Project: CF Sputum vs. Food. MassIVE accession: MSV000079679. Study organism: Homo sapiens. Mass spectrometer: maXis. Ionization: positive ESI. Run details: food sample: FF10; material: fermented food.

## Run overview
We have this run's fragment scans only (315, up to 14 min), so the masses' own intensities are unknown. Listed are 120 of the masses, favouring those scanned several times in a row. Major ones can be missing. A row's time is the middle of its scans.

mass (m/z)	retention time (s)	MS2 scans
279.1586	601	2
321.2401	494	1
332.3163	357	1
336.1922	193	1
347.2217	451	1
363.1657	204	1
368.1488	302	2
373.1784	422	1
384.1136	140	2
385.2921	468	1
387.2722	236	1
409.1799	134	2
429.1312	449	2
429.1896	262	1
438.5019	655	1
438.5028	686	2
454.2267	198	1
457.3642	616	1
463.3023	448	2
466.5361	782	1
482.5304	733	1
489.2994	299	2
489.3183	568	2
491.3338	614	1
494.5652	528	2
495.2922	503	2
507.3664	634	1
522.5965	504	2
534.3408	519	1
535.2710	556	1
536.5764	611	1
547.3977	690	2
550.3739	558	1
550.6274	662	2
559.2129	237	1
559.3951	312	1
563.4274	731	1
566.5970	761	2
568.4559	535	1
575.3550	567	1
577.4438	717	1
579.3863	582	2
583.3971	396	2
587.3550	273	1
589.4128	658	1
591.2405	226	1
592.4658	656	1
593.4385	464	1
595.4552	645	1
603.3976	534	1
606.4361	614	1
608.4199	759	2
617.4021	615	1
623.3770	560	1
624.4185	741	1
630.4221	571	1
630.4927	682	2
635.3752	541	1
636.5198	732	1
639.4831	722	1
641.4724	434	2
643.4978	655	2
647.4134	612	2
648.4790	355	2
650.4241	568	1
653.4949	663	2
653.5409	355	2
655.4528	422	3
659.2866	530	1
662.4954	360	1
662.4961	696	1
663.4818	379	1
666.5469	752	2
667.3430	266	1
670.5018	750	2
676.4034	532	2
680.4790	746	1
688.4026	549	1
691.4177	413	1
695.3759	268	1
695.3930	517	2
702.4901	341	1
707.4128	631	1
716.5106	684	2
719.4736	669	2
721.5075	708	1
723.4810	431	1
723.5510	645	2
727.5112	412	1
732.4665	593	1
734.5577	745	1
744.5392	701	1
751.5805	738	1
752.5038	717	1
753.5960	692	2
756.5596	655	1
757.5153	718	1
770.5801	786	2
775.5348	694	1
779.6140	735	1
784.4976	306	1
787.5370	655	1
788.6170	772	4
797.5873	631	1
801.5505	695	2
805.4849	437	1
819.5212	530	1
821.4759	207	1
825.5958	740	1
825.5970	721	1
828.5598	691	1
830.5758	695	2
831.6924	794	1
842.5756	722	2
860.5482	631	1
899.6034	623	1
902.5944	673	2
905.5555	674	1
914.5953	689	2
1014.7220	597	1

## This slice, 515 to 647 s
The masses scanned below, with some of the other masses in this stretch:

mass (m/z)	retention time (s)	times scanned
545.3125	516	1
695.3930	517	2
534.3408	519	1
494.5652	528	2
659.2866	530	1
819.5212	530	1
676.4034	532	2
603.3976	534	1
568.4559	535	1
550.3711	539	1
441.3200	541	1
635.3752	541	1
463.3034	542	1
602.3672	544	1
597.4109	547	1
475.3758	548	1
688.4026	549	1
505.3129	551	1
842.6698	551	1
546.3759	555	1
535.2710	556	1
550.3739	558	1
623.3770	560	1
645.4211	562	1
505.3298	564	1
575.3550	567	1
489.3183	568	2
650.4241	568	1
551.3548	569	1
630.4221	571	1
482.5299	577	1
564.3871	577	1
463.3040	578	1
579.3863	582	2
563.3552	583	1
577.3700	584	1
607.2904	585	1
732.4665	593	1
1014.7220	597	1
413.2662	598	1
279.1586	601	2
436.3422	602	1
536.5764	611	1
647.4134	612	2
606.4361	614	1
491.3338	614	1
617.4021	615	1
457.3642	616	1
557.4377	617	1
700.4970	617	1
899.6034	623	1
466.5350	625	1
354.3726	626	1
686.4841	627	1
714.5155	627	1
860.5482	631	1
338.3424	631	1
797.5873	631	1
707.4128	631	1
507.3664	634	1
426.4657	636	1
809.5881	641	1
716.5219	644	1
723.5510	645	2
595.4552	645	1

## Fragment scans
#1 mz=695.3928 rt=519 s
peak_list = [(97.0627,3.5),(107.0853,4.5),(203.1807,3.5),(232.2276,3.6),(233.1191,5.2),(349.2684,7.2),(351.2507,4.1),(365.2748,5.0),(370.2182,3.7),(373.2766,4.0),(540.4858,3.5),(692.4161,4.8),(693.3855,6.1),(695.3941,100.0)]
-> Ion formula probably C39H60KO8+. This ion alone may not settle the call.

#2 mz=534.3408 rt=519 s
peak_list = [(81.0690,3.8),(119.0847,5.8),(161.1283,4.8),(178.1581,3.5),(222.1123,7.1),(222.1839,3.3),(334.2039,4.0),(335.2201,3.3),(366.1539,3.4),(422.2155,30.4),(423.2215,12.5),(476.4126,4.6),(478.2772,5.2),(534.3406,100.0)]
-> Ion formula probably C28H49NNaO7+. Estimated probability 0.54.
Peak assignments:
  222.1123 C12H16NO3+
  222.1839 C12H25NNaO+
  335.2201 C18H32NaO4+ loss of C10H17NO3
  366.1539 C16H25NNaO7+ loss of C12H24
  422.2155 C20H33NNaO7+ loss of C8H16
  478.2772 C24H41NNaO7+ loss of C4H8
  534.3406 C28H49NNaO7+ precursor

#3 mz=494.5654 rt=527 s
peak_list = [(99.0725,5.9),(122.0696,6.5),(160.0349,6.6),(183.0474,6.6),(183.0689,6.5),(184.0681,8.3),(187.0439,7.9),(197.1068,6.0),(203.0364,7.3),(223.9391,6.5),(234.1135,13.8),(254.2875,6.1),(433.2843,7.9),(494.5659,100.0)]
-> Ion formula probably C34H72N+. A better scan would help confirm this.

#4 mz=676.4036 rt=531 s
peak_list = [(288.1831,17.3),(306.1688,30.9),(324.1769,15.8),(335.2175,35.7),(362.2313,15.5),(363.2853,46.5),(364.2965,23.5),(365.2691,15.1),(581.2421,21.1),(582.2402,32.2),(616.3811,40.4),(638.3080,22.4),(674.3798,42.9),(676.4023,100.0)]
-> Losses from the precursor: C2H4O2 to 616.3811. Formula: undetermined. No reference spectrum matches.

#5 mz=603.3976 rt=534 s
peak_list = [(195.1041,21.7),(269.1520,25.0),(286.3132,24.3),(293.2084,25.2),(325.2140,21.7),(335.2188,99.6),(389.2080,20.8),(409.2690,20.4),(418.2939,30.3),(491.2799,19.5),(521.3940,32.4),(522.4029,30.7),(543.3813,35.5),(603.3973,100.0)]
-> Formula: undetermined. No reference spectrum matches.

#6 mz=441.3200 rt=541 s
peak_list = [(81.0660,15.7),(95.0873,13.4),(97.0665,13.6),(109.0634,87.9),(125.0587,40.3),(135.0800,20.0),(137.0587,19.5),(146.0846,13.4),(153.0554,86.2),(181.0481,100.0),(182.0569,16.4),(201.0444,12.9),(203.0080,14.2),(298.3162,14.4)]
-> Small ions: 153.0554 C8H9O3+. Formula: undetermined. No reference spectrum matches.

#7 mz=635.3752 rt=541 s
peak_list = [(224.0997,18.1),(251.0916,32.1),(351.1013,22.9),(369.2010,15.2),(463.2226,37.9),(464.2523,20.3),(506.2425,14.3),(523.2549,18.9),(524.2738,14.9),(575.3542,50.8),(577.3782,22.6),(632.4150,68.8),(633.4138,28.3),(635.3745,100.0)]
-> Losses from the precursor: C2H4O2 to 575.3542. Formula: undetermined. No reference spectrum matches.

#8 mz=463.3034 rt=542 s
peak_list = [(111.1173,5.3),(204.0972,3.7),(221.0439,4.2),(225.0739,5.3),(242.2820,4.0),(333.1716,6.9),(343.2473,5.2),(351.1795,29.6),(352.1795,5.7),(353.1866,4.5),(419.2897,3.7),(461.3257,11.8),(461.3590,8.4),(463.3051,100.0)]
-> Small ions: 111.1173 C8H15+. Formula: undetermined. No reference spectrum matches.

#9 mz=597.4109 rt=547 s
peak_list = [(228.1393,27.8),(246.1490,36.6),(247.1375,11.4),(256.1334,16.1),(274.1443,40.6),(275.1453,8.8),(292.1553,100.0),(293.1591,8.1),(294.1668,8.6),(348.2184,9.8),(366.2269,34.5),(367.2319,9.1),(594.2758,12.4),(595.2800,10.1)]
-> Ion formula probably C32H57N2O8+. Estimated probability 0.53.
Peak assignments:
  228.1393 C15H18NO+
  246.1490 C15H20NO2+
  256.1334 C16H18NO2+
  274.1443 C16H20NO3+
  292.1553 C16H22NO4+
  348.2184 C20H30NO4+
  366.2269 C20H32NO5+

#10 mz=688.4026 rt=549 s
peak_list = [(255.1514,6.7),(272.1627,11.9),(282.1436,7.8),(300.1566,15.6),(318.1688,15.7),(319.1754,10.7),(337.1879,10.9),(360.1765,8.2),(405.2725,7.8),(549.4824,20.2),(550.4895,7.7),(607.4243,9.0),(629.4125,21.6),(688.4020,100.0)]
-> Formula: undetermined. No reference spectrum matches.

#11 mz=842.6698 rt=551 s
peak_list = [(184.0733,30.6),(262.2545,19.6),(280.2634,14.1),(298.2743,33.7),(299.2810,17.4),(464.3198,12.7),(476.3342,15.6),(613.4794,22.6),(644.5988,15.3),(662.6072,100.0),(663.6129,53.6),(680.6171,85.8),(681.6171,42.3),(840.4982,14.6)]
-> Losses from the precursor: C6H10O5 to 680.6171, C6H12O6 to 662.6072. Formula: undetermined. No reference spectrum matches.

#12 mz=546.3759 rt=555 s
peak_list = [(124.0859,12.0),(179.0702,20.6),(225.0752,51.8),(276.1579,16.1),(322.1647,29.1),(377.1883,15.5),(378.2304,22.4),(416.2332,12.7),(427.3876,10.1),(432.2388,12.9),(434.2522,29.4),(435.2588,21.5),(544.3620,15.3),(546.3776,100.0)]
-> Formula: undetermined. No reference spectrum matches.

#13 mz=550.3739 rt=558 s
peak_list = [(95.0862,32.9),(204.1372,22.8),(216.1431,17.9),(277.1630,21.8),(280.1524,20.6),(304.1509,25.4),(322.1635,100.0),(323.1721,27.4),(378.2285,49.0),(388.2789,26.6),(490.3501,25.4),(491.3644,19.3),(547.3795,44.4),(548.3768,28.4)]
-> Small ions: 95.0862 C7H11+. Formula: undetermined. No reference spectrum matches.

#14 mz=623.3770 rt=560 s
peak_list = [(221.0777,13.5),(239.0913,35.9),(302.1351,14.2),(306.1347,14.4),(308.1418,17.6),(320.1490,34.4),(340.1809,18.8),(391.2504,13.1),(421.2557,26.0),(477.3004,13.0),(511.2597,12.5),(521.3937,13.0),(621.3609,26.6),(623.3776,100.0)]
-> Formula: undetermined. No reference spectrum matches.

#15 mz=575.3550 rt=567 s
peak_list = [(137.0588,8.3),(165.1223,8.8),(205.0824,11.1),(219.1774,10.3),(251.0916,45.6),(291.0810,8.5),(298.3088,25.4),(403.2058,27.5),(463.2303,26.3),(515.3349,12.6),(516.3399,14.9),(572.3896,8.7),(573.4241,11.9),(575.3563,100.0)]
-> Losses from the precursor: C2H4O2 to 515.3349. Formula: undetermined. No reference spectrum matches.

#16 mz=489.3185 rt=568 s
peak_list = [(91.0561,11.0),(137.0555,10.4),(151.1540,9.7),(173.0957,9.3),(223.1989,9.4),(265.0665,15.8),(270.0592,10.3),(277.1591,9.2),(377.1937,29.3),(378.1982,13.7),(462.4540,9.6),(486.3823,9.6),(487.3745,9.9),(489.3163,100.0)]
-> Formula: undetermined. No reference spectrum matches.

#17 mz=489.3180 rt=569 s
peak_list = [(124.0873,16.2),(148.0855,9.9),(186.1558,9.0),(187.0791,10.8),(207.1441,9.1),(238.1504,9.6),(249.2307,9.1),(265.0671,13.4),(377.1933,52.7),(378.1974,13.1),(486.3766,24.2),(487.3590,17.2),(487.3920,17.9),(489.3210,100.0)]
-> Ion formula probably C27H46NaO6+.

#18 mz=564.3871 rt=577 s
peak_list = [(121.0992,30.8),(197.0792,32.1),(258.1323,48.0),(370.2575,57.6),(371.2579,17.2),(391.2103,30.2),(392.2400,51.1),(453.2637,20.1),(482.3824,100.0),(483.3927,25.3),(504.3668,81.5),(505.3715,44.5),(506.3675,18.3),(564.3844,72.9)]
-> Losses from the precursor: C2H4O2 to 504.3668. Formula: undetermined. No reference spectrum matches.

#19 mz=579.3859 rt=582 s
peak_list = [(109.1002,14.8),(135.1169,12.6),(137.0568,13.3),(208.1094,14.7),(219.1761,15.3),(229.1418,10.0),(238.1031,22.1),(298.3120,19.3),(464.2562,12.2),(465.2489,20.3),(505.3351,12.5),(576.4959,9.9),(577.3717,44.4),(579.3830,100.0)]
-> Small ions: 135.1169 C10H15+. Formula: undetermined. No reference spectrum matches.

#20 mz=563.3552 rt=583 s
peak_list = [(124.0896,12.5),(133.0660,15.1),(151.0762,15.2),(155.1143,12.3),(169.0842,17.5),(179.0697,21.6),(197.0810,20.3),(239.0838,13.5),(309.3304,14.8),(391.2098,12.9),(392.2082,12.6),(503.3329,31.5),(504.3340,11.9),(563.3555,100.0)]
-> Ion formula probably C30H52NaO8+.

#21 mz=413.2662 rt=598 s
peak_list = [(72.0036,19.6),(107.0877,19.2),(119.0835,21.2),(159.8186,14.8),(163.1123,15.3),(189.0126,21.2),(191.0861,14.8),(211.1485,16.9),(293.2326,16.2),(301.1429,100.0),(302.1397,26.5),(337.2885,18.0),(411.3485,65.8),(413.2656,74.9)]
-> Likely formula C24H38O4 ([M+Na]+, ion C24H38NaO4+). Much of the strong signal is not assigned to this ion.

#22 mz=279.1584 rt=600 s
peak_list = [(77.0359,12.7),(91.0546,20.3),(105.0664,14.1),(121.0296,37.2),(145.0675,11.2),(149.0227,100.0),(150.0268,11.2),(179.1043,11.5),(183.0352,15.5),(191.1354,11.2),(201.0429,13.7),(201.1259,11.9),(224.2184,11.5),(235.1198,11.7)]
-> Ion formula probably C16H23O4+. Much of the strong signal is not assigned to this ion.

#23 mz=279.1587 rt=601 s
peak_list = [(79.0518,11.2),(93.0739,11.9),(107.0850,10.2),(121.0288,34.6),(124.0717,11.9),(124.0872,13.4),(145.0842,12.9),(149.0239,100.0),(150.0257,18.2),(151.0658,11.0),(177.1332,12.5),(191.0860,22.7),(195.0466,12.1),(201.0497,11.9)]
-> Likely formula C16H22O4 ([M+H]+, ion C16H23O4+). Estimated probability 0.89. Likely class: Benzene and substituted derivatives.
Chance of each structure for C16H22O4 [M+H]+:
  0.24 Dibutyl phthalate, CCCCOC(=O)c1ccccc1C(=O)OCCCC
  0.06 Octyl hydrogen phthalate, CCCCCCCCOC(=O)c1ccccc1C(=O)O
  0.05 Diisobutyl phthalate, CC(C)COC(=O)c1ccccc1C(=O)OCC(C)C
  0.03 2-Methyl butyl propyl phthalate, CCCOC(=O)c1ccccc1C(=O)OCC(C)CC
  0.62 other
Peak assignments:
  107.0850 C8H11+ loss of C8H12O4
  121.0288 C7H5O2+ loss of C9H18O2
  149.0239 C8H5O3+ loss of C8H18O
  191.0860 C15H11+

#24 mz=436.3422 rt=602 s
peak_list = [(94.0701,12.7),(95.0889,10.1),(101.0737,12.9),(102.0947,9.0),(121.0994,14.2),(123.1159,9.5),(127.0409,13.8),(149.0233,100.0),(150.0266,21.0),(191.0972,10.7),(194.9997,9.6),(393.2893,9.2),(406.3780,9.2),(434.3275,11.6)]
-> The ion is C26H46NO4+. Estimated probability 0.92. Likely class: Benzene and substituted derivatives.
Peak assignments:
  149.0233 C8H5O3+

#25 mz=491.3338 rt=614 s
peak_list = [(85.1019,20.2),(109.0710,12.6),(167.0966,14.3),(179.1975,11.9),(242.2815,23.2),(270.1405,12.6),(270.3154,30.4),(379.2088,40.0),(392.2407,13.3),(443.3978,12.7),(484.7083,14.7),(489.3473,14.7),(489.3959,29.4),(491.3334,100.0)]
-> Small ions: 85.1019 C6H13+. Formula: undetermined. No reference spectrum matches.

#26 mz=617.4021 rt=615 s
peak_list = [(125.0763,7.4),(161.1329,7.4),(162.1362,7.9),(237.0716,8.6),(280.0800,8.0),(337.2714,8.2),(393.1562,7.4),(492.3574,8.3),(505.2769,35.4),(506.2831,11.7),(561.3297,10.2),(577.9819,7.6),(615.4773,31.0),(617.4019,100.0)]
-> Small ions: 161.1329 C12H17+. Formula: undetermined. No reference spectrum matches.

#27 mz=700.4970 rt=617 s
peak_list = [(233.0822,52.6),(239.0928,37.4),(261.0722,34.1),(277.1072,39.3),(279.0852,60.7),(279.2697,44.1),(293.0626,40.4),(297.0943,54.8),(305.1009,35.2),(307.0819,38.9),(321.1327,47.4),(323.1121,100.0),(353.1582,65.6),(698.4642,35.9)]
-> Formula: undetermined. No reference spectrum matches.

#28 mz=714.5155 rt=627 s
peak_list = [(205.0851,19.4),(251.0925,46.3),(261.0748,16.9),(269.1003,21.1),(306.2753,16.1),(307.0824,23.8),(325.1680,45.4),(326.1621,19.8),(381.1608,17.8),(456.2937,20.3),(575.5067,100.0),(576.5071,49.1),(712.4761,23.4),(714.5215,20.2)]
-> Formula: undetermined. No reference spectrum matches.

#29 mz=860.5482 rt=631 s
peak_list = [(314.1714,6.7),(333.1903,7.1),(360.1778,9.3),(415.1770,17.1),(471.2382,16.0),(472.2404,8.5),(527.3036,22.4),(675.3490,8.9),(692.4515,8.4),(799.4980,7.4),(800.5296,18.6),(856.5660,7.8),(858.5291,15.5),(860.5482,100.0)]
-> Losses from the precursor: C2H4O2 to 800.5296. Formula: undetermined. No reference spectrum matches.

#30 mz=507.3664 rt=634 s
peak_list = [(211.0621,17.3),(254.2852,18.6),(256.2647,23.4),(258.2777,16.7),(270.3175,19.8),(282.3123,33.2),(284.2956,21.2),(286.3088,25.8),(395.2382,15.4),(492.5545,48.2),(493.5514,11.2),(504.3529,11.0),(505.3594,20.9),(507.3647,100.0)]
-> Formula: undetermined. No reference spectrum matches.

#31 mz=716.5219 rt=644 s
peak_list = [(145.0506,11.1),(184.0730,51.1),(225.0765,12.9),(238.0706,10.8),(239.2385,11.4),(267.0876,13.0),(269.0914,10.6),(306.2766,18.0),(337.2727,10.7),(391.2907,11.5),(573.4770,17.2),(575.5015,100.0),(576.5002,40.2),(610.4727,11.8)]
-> The ion is C39H75NO8P+. Estimated probability 0.99. Likely class: Glycerophospholipids.
Peak assignments:
  145.0506 C6H9O4+
  184.0730 C5H15NO4P+
  225.0765 C11H13O5+
  238.0706 C11H12NO5+
  239.2385 C16H31O+
  337.2727 C21H37O3+
  573.4770 C36H63NO4+•
  575.5015 C37H67O4+ loss of C2H8NO4P
  576.5002 C36H66NO4+ loss of C3H9O4P
  610.4727 C36H67O5P+•

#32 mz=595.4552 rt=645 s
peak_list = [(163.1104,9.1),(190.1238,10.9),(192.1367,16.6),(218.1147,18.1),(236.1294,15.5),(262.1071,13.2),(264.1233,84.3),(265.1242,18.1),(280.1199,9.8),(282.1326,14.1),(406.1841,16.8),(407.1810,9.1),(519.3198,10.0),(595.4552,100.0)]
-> Formula: undetermined. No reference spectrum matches.

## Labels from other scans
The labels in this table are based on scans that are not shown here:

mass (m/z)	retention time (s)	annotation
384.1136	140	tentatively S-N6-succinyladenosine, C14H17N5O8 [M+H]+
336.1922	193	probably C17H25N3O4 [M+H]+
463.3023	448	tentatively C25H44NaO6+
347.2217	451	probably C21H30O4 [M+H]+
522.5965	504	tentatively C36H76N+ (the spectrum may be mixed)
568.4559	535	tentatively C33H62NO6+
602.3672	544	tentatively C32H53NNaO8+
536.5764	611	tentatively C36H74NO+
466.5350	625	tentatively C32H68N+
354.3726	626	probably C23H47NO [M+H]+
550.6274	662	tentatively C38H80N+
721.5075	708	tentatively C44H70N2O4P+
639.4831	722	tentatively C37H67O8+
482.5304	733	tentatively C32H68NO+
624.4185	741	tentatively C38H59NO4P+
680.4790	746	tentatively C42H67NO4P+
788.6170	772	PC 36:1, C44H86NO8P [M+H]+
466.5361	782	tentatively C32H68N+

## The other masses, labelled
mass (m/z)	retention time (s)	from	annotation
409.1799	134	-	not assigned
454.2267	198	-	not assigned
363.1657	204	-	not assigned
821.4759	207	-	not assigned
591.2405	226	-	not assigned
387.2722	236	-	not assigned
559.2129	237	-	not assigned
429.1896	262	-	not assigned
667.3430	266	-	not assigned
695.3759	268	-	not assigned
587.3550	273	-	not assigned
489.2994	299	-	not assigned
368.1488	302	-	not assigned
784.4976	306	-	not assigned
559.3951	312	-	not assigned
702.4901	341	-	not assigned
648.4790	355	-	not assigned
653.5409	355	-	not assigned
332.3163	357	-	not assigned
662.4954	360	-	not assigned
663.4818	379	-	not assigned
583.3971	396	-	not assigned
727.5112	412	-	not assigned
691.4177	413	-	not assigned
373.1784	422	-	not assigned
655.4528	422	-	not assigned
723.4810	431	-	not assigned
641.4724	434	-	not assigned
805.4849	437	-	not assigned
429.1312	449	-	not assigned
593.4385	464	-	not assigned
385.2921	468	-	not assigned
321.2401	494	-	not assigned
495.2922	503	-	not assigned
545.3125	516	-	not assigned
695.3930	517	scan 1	tentatively C39H60KO8+
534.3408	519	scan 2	tentatively C28H49NNaO7+
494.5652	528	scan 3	tentatively C34H72N+
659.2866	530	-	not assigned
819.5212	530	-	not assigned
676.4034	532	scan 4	not assigned
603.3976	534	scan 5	not assigned
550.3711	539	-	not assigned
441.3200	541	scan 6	not assigned
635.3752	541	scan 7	not assigned
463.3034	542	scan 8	not assigned
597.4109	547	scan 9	tentatively C32H57N2O8+
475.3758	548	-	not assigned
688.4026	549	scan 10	not assigned
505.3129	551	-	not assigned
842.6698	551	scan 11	not assigned
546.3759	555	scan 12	not assigned
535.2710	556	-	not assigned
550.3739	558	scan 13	not assigned
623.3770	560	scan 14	not assigned
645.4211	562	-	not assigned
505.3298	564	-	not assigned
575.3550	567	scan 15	not assigned
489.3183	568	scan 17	tentatively C27H46NaO6+
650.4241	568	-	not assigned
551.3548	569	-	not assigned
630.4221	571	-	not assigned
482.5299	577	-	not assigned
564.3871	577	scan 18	not assigned
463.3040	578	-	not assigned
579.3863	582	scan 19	not assigned
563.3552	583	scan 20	tentatively C30H52NaO8+
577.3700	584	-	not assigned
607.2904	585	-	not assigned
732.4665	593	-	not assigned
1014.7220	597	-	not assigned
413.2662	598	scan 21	probably C24H38O4 [M+Na]+ (the spectrum may be mixed)
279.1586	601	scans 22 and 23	probably C16H22O4 [M+H]+
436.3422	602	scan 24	C26H46NO4+
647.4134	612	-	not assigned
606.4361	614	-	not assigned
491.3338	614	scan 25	not assigned
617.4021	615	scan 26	not assigned
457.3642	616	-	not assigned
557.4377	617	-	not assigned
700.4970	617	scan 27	not assigned
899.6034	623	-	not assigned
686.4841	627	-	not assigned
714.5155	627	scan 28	not assigned
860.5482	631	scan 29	not assigned
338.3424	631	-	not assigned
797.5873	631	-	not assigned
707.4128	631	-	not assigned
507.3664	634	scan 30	not assigned
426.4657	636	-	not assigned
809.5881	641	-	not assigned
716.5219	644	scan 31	C39H75NO8P+
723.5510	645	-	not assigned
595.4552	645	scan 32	not assigned
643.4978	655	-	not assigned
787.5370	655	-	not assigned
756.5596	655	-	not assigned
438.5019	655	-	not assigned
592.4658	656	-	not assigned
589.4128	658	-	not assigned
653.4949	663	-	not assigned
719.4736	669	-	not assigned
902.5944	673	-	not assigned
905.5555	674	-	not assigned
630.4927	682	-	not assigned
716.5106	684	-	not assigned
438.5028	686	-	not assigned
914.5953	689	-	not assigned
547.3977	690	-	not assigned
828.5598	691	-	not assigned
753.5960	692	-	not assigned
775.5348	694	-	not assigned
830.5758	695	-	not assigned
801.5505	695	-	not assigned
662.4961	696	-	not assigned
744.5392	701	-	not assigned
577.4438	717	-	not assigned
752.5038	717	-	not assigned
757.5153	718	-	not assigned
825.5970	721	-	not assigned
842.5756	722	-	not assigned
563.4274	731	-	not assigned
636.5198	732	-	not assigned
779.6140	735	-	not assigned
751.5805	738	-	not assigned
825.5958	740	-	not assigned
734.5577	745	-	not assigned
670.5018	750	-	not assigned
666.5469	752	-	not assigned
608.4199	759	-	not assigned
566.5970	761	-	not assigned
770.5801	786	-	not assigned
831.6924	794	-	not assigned